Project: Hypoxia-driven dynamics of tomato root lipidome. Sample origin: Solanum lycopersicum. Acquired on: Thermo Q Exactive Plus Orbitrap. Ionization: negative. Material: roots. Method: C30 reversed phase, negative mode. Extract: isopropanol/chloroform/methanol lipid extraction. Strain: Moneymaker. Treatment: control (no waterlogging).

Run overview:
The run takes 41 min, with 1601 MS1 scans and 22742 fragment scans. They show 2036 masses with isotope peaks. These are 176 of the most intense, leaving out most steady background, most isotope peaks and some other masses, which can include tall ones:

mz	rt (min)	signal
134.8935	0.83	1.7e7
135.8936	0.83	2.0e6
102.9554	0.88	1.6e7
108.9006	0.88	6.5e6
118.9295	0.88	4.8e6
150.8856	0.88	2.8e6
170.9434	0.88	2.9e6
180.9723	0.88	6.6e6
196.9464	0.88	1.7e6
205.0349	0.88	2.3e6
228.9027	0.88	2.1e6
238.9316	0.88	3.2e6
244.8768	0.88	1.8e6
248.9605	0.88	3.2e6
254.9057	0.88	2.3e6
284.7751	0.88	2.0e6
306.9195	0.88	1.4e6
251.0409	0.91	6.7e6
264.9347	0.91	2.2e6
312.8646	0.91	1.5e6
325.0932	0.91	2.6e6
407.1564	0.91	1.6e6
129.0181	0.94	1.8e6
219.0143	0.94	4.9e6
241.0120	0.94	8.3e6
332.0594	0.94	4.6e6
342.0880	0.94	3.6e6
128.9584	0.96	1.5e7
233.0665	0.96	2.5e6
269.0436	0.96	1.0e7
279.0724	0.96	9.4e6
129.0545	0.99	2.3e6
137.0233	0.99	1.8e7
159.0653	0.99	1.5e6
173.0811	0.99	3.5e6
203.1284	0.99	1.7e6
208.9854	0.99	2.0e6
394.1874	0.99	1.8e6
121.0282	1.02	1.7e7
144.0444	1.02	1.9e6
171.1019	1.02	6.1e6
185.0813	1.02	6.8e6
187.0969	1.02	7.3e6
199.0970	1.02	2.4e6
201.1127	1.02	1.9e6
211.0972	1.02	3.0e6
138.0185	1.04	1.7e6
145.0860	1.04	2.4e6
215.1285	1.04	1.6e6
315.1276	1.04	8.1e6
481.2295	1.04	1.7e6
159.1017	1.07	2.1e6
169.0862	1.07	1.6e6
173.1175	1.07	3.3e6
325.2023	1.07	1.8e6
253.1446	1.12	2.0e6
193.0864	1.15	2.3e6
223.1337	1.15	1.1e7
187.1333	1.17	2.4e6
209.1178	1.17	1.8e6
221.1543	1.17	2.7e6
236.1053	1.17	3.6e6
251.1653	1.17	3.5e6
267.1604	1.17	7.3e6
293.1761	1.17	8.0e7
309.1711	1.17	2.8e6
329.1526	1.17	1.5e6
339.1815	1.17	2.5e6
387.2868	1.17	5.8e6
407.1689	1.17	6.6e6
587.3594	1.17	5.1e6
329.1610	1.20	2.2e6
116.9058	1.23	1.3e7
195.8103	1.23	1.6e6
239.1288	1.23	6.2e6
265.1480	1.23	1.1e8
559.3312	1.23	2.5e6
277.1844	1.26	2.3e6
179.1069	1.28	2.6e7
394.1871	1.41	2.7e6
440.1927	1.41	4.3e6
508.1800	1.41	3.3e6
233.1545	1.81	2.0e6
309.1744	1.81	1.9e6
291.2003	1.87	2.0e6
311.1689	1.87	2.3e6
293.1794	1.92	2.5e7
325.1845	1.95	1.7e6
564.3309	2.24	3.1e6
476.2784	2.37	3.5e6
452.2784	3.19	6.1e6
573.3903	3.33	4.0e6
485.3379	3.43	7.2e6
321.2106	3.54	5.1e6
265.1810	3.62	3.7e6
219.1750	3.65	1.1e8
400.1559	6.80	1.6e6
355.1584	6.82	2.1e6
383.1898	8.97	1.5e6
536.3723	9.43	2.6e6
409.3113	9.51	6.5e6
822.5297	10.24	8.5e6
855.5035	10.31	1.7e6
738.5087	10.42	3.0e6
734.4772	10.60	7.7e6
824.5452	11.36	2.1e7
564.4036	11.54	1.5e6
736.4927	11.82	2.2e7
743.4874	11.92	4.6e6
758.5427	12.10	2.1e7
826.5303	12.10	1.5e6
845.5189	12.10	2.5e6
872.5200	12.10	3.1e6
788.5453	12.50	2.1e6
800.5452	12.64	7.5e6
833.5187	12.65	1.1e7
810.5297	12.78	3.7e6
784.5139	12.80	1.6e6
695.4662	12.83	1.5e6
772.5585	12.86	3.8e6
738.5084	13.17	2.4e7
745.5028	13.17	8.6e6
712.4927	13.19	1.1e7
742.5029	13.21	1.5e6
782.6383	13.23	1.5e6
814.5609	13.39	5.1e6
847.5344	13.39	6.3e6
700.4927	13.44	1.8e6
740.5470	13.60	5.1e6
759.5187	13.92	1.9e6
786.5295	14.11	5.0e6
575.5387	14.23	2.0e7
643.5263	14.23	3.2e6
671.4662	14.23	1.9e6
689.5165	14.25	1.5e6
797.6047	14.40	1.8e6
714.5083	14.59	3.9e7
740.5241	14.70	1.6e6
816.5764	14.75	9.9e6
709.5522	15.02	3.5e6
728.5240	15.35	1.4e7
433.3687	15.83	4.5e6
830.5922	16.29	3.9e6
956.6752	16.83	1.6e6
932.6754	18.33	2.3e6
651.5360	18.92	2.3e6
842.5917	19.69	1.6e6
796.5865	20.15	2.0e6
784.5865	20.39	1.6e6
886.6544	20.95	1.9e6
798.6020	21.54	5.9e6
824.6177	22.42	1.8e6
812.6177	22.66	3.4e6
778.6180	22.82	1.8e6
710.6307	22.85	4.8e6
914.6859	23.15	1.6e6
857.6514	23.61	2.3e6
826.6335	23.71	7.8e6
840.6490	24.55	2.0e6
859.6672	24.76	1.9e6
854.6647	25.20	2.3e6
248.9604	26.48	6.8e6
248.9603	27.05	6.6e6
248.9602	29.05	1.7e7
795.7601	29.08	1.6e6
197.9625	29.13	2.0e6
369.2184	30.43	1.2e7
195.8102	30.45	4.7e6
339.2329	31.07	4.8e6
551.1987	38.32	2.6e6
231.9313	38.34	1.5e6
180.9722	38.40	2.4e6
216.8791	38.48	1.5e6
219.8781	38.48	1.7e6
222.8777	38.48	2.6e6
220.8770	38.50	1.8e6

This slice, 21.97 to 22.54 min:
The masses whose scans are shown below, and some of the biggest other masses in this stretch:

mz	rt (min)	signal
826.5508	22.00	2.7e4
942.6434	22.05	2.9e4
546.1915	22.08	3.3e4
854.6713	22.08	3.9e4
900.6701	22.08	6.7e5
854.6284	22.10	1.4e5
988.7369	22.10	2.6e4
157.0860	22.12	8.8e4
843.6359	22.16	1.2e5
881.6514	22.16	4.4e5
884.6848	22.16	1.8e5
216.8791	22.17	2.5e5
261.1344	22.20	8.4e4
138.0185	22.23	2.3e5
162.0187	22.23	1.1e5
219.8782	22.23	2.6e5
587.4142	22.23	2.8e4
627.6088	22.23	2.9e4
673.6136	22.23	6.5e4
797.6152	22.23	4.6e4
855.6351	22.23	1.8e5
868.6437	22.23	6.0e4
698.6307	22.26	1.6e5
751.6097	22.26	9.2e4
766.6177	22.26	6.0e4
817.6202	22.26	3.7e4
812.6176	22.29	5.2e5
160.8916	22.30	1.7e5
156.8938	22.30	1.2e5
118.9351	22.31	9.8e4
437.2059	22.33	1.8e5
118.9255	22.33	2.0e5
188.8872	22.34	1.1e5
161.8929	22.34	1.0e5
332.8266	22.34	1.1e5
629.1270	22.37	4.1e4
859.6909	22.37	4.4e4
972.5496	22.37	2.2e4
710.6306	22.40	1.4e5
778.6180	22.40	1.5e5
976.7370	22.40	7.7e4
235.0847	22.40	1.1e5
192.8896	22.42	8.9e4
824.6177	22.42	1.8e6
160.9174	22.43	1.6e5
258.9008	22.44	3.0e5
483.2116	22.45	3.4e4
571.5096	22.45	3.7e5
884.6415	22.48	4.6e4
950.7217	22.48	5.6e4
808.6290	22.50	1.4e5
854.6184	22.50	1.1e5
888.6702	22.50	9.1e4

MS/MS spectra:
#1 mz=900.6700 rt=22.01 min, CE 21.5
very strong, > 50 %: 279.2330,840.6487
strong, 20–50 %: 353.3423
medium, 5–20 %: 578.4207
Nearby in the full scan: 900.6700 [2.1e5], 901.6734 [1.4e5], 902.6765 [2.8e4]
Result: Fragments: 840.6487 C48H91NO8P-, 353.3423 C23H45O2-, 279.2330 C18H31O2-. Lipid: PC 18:2_23:0 (C49H94NO8P, [M+HCOO]-). Double-bond positions are not determined.

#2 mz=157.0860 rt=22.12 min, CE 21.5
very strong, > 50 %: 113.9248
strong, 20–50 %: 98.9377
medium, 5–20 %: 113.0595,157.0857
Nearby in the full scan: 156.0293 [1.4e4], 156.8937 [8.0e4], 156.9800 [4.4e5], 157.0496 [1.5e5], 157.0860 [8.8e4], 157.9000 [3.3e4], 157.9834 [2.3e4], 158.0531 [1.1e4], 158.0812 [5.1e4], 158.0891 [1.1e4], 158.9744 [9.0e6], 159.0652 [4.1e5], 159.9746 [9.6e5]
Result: Likely inorganic or metal-containing ion. The spectrum may be mixed.

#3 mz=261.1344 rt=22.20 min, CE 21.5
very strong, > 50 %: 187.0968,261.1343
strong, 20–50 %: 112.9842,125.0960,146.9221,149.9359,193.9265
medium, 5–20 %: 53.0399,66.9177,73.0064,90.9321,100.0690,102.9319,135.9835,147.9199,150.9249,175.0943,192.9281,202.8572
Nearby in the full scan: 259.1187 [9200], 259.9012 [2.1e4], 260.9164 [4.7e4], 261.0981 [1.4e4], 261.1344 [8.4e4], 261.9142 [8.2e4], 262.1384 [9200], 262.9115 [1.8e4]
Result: Assigned ions: 187.0968 C9H15O4-, 53.0399 C4H5-. Ion formula C12H21O6-; adduct and structure open.

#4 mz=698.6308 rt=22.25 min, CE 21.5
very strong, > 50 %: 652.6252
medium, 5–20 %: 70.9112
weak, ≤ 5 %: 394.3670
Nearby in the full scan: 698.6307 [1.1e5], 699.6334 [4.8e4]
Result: Ion formula C42H84NO6-; adduct and structure open. Class: Sphingolipids.

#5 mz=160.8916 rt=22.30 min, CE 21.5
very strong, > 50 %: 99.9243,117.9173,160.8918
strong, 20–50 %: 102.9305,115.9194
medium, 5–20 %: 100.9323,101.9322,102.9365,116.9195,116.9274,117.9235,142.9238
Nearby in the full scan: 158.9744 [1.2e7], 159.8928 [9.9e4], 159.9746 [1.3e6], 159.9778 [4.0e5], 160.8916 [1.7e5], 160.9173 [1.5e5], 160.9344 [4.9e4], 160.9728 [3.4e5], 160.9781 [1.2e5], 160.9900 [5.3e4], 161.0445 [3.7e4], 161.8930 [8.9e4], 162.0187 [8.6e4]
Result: Likely inorganic or metal-containing ion. The spectrum may be mixed.

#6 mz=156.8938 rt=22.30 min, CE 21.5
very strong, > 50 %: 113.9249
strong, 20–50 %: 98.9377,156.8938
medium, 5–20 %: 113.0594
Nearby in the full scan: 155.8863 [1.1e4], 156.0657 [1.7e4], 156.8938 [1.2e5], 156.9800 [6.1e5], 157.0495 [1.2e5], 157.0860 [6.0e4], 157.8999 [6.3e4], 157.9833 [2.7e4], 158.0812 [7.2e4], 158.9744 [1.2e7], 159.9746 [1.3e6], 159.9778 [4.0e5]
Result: Likely inorganic or metal-containing ion. The spectrum may be mixed.

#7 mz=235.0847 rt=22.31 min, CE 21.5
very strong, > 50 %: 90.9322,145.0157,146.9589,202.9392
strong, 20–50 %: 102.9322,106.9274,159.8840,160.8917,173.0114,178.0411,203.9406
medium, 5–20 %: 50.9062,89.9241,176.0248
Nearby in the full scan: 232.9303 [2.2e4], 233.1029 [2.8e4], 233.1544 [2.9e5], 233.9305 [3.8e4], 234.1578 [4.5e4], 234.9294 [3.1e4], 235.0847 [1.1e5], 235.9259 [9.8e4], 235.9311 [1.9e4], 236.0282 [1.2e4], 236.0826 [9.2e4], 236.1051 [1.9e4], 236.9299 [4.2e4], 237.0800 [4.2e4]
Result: Likely inorganic or metal-containing ion. A better scan would help confirm this.

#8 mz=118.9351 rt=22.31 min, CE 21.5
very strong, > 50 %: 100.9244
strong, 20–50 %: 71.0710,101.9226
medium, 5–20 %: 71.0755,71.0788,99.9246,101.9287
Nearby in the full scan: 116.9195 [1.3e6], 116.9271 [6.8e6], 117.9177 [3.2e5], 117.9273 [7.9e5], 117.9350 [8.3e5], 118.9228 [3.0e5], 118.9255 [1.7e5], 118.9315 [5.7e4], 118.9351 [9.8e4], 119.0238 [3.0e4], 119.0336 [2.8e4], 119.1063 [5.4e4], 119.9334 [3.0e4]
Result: Likely inorganic or metal-containing ion. A better scan would help confirm this. The spectrum may be mixed.

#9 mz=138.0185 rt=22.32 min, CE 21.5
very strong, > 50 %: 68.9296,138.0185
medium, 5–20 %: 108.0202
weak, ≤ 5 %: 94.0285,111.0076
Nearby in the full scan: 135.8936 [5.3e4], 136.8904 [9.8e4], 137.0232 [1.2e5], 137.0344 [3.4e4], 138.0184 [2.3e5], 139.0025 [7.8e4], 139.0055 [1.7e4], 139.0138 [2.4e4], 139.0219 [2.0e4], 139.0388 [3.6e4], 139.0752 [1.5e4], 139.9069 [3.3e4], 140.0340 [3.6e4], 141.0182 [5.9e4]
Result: Likely inorganic or metal-containing ion. A better scan would help confirm this.

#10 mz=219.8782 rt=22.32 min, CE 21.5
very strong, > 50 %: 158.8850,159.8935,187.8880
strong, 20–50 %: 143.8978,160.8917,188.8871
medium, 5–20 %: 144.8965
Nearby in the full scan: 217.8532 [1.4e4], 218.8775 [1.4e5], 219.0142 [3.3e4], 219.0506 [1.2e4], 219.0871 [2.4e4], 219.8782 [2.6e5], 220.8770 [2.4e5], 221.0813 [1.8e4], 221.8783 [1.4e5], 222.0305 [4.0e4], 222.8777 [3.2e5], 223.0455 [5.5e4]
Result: Likely inorganic or metal-containing ion.

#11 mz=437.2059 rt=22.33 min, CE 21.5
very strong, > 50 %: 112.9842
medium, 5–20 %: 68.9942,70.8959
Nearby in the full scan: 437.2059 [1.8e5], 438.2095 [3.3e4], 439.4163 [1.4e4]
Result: Best ion formula, uncertain: C23H30N2NaO5-. Another ion of the same compound would help confirm this.

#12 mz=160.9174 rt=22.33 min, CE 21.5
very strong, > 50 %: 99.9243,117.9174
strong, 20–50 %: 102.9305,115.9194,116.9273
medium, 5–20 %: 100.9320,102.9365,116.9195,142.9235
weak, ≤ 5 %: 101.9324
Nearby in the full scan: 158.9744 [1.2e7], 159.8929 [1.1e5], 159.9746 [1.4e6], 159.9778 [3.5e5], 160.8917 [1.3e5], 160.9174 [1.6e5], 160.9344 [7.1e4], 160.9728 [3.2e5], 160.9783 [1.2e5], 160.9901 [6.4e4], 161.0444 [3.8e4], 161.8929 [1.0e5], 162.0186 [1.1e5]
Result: Likely inorganic or metal-containing ion. The spectrum may be mixed.

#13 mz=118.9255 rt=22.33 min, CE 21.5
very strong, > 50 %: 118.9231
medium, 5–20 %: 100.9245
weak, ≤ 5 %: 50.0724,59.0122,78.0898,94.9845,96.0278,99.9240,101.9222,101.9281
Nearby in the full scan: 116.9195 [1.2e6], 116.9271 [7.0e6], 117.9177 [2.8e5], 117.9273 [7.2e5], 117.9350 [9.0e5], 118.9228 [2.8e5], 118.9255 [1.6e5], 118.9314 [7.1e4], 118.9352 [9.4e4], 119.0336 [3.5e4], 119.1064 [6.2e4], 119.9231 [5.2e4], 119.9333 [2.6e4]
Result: Likely inorganic or metal-containing ion. The spectrum may be mixed.

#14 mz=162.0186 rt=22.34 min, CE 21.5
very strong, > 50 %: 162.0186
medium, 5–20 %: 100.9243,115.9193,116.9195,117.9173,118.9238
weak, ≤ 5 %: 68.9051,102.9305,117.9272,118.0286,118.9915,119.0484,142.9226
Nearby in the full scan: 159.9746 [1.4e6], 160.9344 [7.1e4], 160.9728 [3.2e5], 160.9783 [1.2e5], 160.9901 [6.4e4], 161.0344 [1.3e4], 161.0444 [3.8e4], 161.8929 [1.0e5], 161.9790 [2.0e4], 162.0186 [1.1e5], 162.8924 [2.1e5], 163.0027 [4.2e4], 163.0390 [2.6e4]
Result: Likely inorganic or metal-containing ion. The spectrum may be mixed.

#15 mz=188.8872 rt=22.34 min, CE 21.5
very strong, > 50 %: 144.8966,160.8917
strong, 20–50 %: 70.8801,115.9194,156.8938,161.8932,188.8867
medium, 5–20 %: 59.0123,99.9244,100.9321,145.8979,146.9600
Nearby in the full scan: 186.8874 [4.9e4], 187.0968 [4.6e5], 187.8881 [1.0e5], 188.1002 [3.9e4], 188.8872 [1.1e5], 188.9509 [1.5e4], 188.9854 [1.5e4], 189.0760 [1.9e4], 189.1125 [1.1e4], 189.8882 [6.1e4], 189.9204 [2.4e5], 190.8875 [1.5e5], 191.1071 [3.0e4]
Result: Likely inorganic or metal-containing ion.

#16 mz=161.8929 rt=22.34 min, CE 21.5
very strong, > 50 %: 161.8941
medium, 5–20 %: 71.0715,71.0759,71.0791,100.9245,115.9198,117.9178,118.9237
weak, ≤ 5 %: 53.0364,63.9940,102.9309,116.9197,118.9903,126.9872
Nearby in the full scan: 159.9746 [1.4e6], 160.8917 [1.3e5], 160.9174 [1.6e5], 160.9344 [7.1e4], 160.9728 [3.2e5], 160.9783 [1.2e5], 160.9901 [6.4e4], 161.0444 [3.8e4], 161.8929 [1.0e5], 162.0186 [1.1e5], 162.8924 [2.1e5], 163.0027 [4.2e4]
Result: Likely inorganic or metal-containing ion. The spectrum may be mixed.

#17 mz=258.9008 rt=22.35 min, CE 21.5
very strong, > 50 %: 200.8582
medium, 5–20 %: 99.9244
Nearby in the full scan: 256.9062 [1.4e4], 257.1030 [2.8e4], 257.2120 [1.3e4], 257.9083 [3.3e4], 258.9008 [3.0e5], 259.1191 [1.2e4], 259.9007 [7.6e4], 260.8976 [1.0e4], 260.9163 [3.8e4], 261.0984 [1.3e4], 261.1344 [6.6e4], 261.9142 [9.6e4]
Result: Likely inorganic or metal-containing ion. A better scan would help confirm this.

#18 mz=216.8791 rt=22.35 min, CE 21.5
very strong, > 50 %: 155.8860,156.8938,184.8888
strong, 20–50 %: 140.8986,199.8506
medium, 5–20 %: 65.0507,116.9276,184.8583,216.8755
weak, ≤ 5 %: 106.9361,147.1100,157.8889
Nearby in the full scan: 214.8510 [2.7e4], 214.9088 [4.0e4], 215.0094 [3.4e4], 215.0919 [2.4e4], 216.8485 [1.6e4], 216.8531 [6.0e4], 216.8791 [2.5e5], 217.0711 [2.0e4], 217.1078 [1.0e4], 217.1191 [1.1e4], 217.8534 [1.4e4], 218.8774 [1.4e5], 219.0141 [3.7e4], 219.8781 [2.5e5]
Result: Likely inorganic or metal-containing ion.

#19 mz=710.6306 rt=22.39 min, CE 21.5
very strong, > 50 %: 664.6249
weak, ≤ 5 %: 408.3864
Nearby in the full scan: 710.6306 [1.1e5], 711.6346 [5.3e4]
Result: Ion formula C43H84NO6-; adduct and structure open. Class: Sphingolipids.

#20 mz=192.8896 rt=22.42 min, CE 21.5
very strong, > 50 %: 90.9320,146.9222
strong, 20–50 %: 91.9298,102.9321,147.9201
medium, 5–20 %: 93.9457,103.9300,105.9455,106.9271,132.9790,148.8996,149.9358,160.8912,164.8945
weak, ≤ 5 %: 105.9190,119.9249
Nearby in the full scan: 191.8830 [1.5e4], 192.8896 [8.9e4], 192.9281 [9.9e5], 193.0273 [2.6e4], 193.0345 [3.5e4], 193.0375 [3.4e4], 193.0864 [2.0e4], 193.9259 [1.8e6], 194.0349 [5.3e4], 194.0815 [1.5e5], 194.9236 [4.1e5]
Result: Likely inorganic or metal-containing ion. The spectrum may be mixed.

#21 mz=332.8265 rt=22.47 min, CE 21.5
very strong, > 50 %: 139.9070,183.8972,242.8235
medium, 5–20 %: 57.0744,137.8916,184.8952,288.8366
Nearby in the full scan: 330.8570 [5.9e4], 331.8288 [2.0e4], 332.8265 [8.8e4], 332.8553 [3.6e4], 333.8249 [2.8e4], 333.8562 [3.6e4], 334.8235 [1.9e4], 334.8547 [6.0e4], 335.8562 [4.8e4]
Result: Likely inorganic or metal-containing ion.

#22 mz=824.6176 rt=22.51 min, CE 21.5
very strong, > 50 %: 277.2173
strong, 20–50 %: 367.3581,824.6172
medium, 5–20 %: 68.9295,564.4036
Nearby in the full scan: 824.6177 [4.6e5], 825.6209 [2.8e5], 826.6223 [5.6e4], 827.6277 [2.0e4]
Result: Lipid: PE 18:3_24:0 (C47H88NO8P, [M-H]-).

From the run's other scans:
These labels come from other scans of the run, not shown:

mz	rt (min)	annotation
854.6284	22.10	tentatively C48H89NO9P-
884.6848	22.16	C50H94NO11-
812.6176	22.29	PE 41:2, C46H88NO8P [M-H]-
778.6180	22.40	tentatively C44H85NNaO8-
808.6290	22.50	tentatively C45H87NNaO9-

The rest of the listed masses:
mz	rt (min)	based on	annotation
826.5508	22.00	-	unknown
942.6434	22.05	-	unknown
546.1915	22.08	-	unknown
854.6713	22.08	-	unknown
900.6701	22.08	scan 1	PC 18:2_23:0, C49H94NO8P [M+HCOO]-
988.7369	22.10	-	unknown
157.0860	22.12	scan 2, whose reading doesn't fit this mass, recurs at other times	unknown (perhaps background, or a peak's tail)
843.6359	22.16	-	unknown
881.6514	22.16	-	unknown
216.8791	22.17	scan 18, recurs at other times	probably an inorganic or metal-containing ion (perhaps background, or a peak's tail)
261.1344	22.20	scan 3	probably C12H21O6-
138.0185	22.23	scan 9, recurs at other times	probably an inorganic or metal-containing ion (perhaps background, or a peak's tail)
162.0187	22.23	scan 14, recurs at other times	probably an inorganic or metal-containing ion (perhaps background, or a peak's tail)
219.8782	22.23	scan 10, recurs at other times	probably an inorganic or metal-containing ion (perhaps background, or a peak's tail)
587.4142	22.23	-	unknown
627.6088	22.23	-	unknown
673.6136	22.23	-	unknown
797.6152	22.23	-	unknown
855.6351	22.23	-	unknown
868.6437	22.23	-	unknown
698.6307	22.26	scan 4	C42H84NO6-
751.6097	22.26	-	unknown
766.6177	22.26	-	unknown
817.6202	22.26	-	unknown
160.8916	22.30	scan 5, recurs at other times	probably an inorganic or metal-containing ion (perhaps background, or a peak's tail)
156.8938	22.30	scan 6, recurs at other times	probably an inorganic or metal-containing ion (perhaps background, or a peak's tail)
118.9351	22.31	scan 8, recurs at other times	probably an inorganic or metal-containing ion (perhaps background, or a peak's tail)
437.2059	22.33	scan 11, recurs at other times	tentatively C23H30N2NaO5- (perhaps background, or a peak's tail)
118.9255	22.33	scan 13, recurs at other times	probably an inorganic or metal-containing ion (perhaps background, or a peak's tail)
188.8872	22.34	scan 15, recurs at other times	probably an inorganic or metal-containing ion (perhaps background, or a peak's tail)
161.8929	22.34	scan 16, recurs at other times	probably an inorganic or metal-containing ion (perhaps background, or a peak's tail)
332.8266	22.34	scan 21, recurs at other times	probably an inorganic or metal-containing ion (perhaps background, or a peak's tail)
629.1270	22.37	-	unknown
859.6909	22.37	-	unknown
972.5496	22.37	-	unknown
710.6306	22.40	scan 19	C43H84NO6-
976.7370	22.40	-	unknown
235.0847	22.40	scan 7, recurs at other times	probably an inorganic or metal-containing ion (perhaps background, or a peak's tail)
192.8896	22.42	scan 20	probably an inorganic or metal-containing ion
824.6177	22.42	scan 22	PE 18:3_24:0, C47H88NO8P [M-H]-
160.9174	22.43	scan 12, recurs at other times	probably an inorganic or metal-containing ion (perhaps background, or a peak's tail)
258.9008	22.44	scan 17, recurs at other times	probably an inorganic or metal-containing ion (perhaps background, or a peak's tail)
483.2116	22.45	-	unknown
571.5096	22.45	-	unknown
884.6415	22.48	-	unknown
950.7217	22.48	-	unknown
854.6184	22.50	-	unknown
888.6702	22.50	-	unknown